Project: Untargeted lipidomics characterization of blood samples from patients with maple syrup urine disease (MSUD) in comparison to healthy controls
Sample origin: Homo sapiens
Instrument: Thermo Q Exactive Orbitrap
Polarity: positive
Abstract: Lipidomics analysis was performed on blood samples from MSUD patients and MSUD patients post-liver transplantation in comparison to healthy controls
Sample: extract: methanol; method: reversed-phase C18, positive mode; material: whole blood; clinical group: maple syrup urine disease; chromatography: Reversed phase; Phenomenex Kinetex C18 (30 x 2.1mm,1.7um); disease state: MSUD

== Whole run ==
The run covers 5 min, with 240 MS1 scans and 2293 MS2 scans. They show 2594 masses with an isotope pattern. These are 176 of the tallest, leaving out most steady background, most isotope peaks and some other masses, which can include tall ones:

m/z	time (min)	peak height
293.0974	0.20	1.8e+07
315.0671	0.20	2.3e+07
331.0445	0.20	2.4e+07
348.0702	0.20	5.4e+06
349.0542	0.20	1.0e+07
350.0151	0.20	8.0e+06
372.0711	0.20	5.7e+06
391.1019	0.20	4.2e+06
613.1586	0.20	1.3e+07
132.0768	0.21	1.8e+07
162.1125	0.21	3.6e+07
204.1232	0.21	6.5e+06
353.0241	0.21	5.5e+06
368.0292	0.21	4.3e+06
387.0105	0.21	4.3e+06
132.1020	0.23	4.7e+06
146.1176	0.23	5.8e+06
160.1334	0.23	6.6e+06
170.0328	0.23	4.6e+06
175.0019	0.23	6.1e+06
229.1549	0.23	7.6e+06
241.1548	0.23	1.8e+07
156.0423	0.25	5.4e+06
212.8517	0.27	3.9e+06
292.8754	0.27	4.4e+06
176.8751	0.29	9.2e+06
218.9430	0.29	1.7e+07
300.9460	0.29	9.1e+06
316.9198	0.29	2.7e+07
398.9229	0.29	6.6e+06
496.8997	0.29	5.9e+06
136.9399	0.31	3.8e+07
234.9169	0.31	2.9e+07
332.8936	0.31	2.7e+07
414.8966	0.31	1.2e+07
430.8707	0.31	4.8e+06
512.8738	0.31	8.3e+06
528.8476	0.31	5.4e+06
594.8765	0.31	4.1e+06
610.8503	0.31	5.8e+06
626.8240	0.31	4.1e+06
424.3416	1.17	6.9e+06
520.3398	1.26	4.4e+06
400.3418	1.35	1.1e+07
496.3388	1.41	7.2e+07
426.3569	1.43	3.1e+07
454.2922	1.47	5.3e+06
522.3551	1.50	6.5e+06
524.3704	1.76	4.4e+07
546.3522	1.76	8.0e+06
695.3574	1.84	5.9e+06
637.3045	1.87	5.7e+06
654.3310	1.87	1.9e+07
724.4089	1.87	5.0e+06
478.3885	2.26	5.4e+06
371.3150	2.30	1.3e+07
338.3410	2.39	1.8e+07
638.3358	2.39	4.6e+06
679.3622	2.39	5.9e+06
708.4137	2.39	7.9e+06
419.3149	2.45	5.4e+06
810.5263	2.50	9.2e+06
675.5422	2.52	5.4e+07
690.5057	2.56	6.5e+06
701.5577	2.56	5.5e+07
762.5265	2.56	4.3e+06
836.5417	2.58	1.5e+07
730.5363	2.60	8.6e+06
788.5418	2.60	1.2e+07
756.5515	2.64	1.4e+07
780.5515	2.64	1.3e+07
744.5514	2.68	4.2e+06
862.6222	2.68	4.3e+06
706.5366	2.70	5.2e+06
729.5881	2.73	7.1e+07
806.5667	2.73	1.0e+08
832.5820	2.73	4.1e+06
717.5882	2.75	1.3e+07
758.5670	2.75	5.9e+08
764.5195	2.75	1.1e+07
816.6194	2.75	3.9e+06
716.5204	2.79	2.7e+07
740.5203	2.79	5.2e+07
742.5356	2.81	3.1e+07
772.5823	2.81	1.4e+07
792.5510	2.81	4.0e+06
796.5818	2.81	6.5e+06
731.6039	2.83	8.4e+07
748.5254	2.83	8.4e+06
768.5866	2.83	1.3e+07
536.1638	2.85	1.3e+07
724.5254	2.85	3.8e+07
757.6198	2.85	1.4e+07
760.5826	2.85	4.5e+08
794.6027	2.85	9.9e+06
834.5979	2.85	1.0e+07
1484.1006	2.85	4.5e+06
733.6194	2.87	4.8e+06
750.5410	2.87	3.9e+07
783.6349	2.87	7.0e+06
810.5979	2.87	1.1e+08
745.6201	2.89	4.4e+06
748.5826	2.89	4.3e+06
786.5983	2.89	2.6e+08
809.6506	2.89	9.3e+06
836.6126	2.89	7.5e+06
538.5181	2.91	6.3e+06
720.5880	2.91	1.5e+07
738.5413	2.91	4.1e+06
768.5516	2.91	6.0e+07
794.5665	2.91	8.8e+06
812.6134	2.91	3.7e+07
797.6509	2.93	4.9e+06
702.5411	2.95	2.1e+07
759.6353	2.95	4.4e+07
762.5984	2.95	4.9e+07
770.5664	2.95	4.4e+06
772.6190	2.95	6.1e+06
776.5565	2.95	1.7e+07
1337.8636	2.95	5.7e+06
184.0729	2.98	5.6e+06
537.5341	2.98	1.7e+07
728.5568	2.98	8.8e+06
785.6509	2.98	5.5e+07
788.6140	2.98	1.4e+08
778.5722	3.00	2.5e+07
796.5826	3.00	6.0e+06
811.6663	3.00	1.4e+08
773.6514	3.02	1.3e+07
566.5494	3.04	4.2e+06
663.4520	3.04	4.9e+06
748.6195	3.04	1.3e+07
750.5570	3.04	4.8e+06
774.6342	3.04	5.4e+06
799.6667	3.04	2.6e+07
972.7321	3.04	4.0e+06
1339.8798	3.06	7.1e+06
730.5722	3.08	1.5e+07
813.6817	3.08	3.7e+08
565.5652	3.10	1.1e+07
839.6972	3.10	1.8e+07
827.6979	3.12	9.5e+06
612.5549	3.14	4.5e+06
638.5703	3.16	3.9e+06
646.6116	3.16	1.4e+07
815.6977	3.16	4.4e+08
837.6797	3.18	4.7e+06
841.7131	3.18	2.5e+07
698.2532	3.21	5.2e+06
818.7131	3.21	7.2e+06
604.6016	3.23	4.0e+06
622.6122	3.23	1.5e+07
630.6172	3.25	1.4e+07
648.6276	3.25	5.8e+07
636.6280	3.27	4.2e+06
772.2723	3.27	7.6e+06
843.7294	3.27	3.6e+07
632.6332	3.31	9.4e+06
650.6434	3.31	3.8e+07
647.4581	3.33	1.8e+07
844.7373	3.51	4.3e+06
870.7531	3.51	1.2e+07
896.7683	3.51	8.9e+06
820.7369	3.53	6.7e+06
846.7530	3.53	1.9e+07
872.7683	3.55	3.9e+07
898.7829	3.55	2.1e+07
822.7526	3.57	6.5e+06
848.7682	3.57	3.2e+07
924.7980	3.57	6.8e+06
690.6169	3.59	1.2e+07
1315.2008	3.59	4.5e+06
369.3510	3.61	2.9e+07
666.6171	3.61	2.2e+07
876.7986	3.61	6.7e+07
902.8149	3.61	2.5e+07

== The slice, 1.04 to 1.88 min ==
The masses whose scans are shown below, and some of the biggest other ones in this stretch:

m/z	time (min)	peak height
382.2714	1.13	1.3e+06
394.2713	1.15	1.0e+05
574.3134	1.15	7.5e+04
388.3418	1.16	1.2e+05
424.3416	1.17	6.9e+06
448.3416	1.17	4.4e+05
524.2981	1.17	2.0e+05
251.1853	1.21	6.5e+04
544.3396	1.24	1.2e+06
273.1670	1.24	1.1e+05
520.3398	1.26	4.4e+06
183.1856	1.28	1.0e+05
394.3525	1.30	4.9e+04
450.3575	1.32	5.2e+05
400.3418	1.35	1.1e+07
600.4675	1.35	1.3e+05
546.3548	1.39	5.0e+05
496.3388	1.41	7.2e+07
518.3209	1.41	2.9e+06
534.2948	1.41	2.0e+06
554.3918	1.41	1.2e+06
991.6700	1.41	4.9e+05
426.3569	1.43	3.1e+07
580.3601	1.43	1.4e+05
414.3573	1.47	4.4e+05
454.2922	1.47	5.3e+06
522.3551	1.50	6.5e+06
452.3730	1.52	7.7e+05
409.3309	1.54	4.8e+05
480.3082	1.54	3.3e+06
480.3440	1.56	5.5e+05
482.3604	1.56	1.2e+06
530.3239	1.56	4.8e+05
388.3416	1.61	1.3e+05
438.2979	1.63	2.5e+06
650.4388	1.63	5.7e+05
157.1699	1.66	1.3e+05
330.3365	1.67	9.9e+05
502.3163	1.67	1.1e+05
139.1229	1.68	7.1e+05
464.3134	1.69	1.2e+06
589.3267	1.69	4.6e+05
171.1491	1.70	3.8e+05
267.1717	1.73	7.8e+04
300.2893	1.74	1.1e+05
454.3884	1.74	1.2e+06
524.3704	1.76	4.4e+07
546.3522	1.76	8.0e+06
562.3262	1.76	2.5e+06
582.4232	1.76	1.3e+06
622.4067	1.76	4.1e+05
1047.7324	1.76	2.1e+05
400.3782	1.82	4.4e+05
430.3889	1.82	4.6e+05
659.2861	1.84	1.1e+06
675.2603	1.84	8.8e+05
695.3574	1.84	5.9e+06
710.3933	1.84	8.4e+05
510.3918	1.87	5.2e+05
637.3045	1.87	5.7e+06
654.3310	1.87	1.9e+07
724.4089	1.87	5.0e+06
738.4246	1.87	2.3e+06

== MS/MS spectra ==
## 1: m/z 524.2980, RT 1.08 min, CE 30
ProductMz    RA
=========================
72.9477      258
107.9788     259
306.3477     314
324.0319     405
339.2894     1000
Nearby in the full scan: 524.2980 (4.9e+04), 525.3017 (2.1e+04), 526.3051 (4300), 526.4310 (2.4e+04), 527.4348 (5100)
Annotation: Tentative composition C24H47NO9P+.

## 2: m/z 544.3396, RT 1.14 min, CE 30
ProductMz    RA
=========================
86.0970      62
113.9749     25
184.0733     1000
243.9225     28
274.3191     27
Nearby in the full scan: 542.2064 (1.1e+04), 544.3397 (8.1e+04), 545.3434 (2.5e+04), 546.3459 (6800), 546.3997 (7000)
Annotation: Likely the lipid LPC 20:4 (C28H50NO7P, [M+H]+).
Fragment ions:
- m/z 86.0970 C5H12N+
- m/z 184.0733 C5H15NO4P+

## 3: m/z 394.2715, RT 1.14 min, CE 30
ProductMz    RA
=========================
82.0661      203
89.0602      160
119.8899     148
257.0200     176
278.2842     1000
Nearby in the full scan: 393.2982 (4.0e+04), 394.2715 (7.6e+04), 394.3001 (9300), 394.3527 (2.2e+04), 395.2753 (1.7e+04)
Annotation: Tentative composition C19H41NO5P+.

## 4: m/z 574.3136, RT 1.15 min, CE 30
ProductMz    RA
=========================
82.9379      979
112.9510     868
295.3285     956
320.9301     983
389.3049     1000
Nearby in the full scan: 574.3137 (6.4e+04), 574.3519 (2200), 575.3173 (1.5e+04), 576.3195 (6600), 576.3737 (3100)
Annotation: Tentative composition C28H49NO9P+. Some main peaks are unassigned, so the spectrum may be mixed.

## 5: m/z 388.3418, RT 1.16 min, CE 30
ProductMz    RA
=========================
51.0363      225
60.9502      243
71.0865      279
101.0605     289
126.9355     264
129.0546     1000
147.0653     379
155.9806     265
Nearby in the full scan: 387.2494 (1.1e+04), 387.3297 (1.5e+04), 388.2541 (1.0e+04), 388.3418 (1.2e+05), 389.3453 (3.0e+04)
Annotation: Tentatively Di(2-ethylhexyl) adipate, CCCCC(CC)COC(=O)CCCCC(=O)OCC(CC)CCCC (C22H42O4, [M+NH4]+).
Possible structures for C22H42O4 [M+NH4]+ (probability):
- Di(2-ethylhexyl) adipate, CCCCC(CC)COC(=O)CCCCC(=O)OCC(CC)CCCC: 0.56
- Dioctyl adipate, CCCCCCCCOC(=O)CCCCC(=O)OCCCCCCCC: 0.13
- something else: 0.31
Fragment ions:
- m/z 71.0865 C5H11+
- m/z 101.0605 C5H9O2+
- m/z 129.0546 C6H9O3+
- m/z 147.0653 C6H11O4+

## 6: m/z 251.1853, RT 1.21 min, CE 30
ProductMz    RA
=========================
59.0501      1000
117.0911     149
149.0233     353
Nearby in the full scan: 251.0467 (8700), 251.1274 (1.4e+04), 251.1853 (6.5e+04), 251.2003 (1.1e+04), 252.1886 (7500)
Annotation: Tentative composition C12H27O5+.
Possible structures for C12H26O5 [M+H]+ (probability):
- Tetrapropylene glycol, CC(O)COC(C)COC(C)COC(C)CO: 0.38
- CC(O)COC(C)COCC(C)OCC(C)O: 0.04
- something else: 0.58
Fragment ions:
- m/z 59.0501 C3H7O+
- m/z 117.0911 C6H13O2+

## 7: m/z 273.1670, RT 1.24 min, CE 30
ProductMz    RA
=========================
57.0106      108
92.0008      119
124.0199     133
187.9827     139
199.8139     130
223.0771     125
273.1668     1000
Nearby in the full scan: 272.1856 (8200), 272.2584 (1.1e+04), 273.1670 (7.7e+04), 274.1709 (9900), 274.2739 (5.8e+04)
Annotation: Ion formula C12H26NaO5+; adduct and structure open. This ion alone may not settle the call.

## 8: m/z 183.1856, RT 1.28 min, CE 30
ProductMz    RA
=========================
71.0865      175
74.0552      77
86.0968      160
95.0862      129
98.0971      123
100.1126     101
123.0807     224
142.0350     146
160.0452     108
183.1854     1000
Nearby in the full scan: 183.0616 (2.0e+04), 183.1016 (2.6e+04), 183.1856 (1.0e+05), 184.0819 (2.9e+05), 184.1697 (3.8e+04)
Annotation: Ion formula C11H23N2+; adduct and structure open.
Fragment ions:
- m/z 71.0865 C5H11+
- m/z 86.0968 C5H12N+
- m/z 95.0862 C7H11+
- m/z 98.0971 C6H12N+
- m/z 100.1126 C6H14N+
- m/z 183.1854 C11H23N2+ (precursor)

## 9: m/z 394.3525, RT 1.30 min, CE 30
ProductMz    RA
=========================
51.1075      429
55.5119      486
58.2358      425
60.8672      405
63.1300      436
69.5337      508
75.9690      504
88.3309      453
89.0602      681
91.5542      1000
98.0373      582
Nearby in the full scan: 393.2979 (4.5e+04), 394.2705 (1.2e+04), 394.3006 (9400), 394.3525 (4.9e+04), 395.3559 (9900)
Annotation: Tentative composition C21H48NO5+. A better scan would help confirm this. Some main peaks are unassigned, so the spectrum may be mixed.

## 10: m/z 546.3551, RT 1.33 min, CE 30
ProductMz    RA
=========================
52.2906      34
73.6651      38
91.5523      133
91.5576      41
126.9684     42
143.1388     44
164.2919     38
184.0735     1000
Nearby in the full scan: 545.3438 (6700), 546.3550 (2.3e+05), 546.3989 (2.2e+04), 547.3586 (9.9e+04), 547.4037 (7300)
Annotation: Likely the lipid LPC 20:3 (C28H52NO7P, [M+H]+).
Fragment ions:
- m/z 184.0735 C5H15NO4P+

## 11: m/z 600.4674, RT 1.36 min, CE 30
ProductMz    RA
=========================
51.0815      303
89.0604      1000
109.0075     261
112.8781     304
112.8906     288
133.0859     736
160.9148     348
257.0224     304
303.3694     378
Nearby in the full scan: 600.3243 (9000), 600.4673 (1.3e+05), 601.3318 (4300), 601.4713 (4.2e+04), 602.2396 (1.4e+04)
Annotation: [M+NH4]+ of C30H62O10; a weak lead is Polidocanol, CCCCCCCCCCCCOCCOCCOCCOCCOCCOCCOCCOCCOCCO or something close to it.

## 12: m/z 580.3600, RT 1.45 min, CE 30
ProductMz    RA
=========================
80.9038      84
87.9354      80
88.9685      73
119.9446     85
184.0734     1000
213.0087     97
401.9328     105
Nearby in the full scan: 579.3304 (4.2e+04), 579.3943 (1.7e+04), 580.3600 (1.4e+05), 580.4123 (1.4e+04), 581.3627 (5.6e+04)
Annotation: Likely formula C28H54NO9P ([M+H]+, ion C28H55NO9P+). A better scan would help confirm this.
Fragment ions:
- m/z 184.0734 C5H15NO4P+

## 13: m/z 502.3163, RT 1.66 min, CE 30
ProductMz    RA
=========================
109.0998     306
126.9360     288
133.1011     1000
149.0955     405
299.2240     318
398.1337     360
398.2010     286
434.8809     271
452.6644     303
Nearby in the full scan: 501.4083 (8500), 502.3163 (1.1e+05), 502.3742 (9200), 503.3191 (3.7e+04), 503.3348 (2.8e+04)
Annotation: [M+NH4]+ of C29H40O6, probably CCCc1ccc(C2OC(C(O)CO)C3OC(c4ccc(CCC)cc4)OC(CCC)C3O2)cc1.

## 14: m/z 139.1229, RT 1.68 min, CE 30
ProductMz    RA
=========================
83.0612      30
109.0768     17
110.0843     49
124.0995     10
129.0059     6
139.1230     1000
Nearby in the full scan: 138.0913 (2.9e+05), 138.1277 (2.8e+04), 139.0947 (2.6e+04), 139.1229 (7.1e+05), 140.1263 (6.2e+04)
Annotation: Likely formula C8H14N2 ([M+H]+, ion C8H15N2+).
Fragment ions:
- m/z 83.0612 C4H7N2+
- m/z 109.0768 C6H9N2+
- m/z 139.1230 C8H15N2+ (precursor)

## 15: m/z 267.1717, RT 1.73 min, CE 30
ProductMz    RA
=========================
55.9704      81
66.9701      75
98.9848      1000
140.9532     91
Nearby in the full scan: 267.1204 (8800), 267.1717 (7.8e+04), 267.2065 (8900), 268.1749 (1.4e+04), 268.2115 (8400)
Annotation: Ion formula C12H28O4P+; adduct and structure open. Likely class: Organic phosphoric acids and derivatives.
Possible structures for C12H27O4P [M+H]+ (probability):
- Tributyl phosphate, CCCCOP(=O)(OCCCC)OCCCC: 0.34
- Triisobutyl phosphate, CC(C)COP(=O)(OCC(C)C)OCC(C)C: 0.06
- something else: 0.60
Fragment ions:
- m/z 98.9848 H4O4P+

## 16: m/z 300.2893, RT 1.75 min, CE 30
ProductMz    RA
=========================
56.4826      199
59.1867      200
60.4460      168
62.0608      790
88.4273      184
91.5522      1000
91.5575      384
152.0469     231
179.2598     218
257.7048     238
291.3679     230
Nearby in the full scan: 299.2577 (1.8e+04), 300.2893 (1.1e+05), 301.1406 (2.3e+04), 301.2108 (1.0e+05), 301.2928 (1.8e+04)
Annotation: Ion formula C18H38NO2+; adduct and structure open. A better scan would help confirm this. Some main peaks are unassigned, so the spectrum may be mixed.

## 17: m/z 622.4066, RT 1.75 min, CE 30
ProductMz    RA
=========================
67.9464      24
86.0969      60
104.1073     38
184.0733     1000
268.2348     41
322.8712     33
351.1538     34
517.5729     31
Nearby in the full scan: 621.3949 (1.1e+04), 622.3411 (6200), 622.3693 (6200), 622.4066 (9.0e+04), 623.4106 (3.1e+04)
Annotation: Likely formula C31H61NO9P ([M]+, ion C31H61NO9P+).
Fragment ions:
- m/z 86.0969 C5H12N+
- m/z 184.0733 C5H15NO4P+

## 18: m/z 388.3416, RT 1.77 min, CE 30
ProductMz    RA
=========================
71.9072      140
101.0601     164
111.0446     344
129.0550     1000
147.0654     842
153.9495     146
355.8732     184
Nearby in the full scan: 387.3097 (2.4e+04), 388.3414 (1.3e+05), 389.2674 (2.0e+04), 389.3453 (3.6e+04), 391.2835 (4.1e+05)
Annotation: Di(2-ethylhexyl) adipate, CCCCC(CC)COC(=O)CCCCC(=O)OCC(CC)CCCC; C22H42O4, [M+NH4]+. No standard was run.
Possible structures for C22H42O4 [M+NH4]+ (probability):
- Di(2-ethylhexyl) adipate, CCCCC(CC)COC(=O)CCCCC(=O)OCC(CC)CCCC: 0.90
- something else: 0.10
Fragment ions:
- m/z 101.0601 C5H9O2+
- m/z 111.0446 C6H7O2+
- m/z 129.0550 C6H9O3+
- m/z 147.0654 C6H11O4+

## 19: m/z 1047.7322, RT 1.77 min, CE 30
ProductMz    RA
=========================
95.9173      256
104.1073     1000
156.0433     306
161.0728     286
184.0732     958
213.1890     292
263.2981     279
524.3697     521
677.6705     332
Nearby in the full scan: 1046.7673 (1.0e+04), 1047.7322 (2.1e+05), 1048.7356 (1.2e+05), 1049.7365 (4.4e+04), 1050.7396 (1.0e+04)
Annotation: Likely the lipid LPC 18:0 (C26H54NO7P, [2M+H]+). This ion alone may not settle the call.
Fragment ions:
- m/z 104.1073 C5H14NO+
- m/z 156.0433 C3H11NO4P+
- m/z 184.0732 C5H15NO4P+

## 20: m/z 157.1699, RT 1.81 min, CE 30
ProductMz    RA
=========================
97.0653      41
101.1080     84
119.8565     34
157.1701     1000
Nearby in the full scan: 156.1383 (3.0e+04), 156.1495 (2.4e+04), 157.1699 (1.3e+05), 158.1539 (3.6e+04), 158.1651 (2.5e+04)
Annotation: Ion formula C9H21N2+; adduct and structure open.
Fragment ions:
- m/z 101.1080 C5H13N2+
- m/z 157.1701 C9H21N2+ (precursor)

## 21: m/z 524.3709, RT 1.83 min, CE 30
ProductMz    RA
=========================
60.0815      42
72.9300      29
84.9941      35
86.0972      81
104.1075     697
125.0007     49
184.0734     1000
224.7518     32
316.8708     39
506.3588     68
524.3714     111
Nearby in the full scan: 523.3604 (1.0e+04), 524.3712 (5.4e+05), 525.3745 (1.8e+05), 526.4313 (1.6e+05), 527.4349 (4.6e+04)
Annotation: Comes out with scan 19, and together they fit one molecule, C26H54NO7P, as [2M+H]+ there and [M+H]+ here. Fragments are those of a lysophosphatidylcholine. Mass fits LPC 18:0, C26H54NO7P, as [M+H]+.
Fragment ions:
- m/z 60.0815 C3H10N+
- m/z 86.0972 C5H12N+
- m/z 104.1075 C5H14NO+
- m/z 125.0007 C2H6O4P+
- m/z 184.0734 C5H15NO4P+
- m/z 524.3714 C26H55NO7P+ (precursor)

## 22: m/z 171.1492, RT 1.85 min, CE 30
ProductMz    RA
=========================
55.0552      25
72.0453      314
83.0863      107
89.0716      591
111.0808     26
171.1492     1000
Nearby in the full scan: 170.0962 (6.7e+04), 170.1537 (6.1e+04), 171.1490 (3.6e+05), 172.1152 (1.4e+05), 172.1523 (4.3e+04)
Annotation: Likely formula C9H18N2O ([M+H]+, ion C9H19N2O+).
Possible structures for C9H18N2O [M+H]+ (probability):
- 3-Cyclohexyl-1,1-dimethylurea, CN(C)C(=O)NC1CCCCC1: 0.28
- something else: 0.72
Fragment ions:
- m/z 55.0552 C4H7+
- m/z 72.0453 C3H6NO+
- m/z 83.0863 C6H11+
- m/z 89.0716 C3H9N2O+
- m/z 111.0808 C7H11O+
- m/z 171.1492 C9H19N2O+ (precursor)

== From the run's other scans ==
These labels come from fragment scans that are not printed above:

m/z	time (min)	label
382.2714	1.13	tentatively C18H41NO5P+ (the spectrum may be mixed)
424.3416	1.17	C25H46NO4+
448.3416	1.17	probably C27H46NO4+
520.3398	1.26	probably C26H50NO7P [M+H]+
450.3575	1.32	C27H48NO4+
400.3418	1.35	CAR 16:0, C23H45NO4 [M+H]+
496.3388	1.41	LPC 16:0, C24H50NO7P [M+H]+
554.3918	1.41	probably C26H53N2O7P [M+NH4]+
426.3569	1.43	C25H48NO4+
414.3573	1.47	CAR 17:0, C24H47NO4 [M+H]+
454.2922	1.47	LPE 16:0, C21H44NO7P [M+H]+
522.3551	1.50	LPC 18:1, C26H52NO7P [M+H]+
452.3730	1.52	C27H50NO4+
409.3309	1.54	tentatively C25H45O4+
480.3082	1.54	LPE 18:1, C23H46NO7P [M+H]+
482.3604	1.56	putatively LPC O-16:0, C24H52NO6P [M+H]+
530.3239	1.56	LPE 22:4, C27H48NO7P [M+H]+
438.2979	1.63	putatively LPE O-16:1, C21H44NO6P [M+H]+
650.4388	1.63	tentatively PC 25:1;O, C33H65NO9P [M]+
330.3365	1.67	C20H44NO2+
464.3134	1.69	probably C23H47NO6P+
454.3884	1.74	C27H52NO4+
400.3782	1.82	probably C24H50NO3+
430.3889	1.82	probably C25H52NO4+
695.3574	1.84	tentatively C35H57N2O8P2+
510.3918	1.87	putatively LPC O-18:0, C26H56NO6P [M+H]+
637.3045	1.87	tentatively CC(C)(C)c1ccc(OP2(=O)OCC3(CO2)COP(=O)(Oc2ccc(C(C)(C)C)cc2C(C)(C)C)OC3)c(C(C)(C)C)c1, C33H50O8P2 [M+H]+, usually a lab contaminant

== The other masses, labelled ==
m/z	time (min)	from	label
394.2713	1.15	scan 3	tentatively C19H41NO5P+
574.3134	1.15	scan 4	tentatively C28H49NO9P+ (the spectrum may be mixed)
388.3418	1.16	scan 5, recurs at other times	tentatively Di(2-ethylhexyl) adipate, C22H42O4 [M+NH4]+, usually a lab contaminant (perhaps background, or a peak's tail)
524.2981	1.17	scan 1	tentatively C24H47NO9P+
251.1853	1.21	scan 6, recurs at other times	tentatively C12H27O5+ (perhaps background, or a peak's tail)
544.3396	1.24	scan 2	likely LPC 20:4, C28H50NO7P [M+H]+
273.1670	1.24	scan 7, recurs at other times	probably C12H26NaO5+ (perhaps background, or a peak's tail)
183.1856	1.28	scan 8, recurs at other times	C11H23N2+ (perhaps background, or a peak's tail)
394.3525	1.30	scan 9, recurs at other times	tentatively C21H48NO5+ (the spectrum may be mixed) (perhaps background, or a peak's tail)
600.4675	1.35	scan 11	tentatively Polidocanol or an isomer, C30H62O10 [M+NH4]+, usually a lab contaminant
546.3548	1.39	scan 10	likely LPC 20:3, C28H52NO7P [M+H]+
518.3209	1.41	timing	probably [M+Na]+ of the molecule that gives 496.3388 (LPC 16:0)
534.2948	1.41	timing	probably [M+K]+ of the molecule that gives 496.3388 (LPC 16:0)
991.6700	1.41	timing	probably [2M+H]+ of the molecule that gives 496.3388 (LPC 16:0)
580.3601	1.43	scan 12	probably C28H54NO9P [M+H]+
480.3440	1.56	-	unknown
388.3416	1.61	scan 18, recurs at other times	Di(2-ethylhexyl) adipate, C22H42O4 [M+NH4]+, usually a lab contaminant (perhaps background, or a peak's tail)
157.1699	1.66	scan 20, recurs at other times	C9H21N2+ (perhaps background, or a peak's tail)
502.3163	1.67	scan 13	likely CCCc1ccc(C2OC(C(O)CO)C3OC(c4ccc(CCC)cc4)OC(CCC)C3O2)cc1, C29H40O6 [M+NH4]+
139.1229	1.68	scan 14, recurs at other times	probably C8H14N2 [M+H]+ (perhaps background, or a peak's tail)
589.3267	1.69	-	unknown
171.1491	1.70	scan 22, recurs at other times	probably C9H18N2O [M+H]+ (perhaps background, or a peak's tail)
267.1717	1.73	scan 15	C12H28O4P+
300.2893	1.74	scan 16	probably C18H38NO2+ (the spectrum may be mixed)
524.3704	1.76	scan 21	LPC 18:0, C26H54NO7P [M+H]+
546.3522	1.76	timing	probably [M+Na]+ of the molecule that gives 524.3704 (LPC 18:0)
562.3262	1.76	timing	probably [M+K]+ of the molecule that gives 524.3704 (LPC 18:0)
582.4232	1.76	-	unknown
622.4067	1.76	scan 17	probably C31H61NO9P [M]+
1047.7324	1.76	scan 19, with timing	probably [2M+H]+ of the molecule that gives 524.3704 (LPC 18:0)
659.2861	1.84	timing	probably [M+Na]+ of the molecule that gives 637.3045 (C33H50O8P2), usually a lab contaminant
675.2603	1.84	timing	probably [M+K]+ of the molecule that gives 637.3045 (C33H50O8P2), usually a lab contaminant
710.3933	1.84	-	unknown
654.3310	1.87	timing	probably [M+NH4]+ of the molecule that gives 637.3045 (C33H50O8P2), usually a lab contaminant
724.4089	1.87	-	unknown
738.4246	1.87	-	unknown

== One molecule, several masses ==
- At 1.41 min, 4 masses probably come from one molecule, LPC 16:0 (C24H50NO7P): 496.3388 [M+H]+, 518.3209 [M+Na]+, 534.2948 [M+K]+ and 991.6700 [2M+H]+.
- At 1.76 min, 4 masses probably come from one molecule, LPC 18:0 (C26H54NO7P): 524.3704 [M+H]+, 546.3522 [M+Na]+, 562.3262 [M+K]+ and 1047.7324 [2M+H]+.
- At 1.87 min, 4 masses probably come from one molecule, tentatively CC(C)(C)c1ccc(OP2(=O)OCC3(CO2)COP(=O)(Oc2ccc(C(C)(C)C)cc2C(C)(C)C)OC3)c(C(C)(C)C)c1 (C33H50O8P2), usually a lab contaminant: 637.3045 [M+H]+, 659.2861 [M+Na]+, 654.3310 [M+NH4]+ and 675.2603 [M+K]+.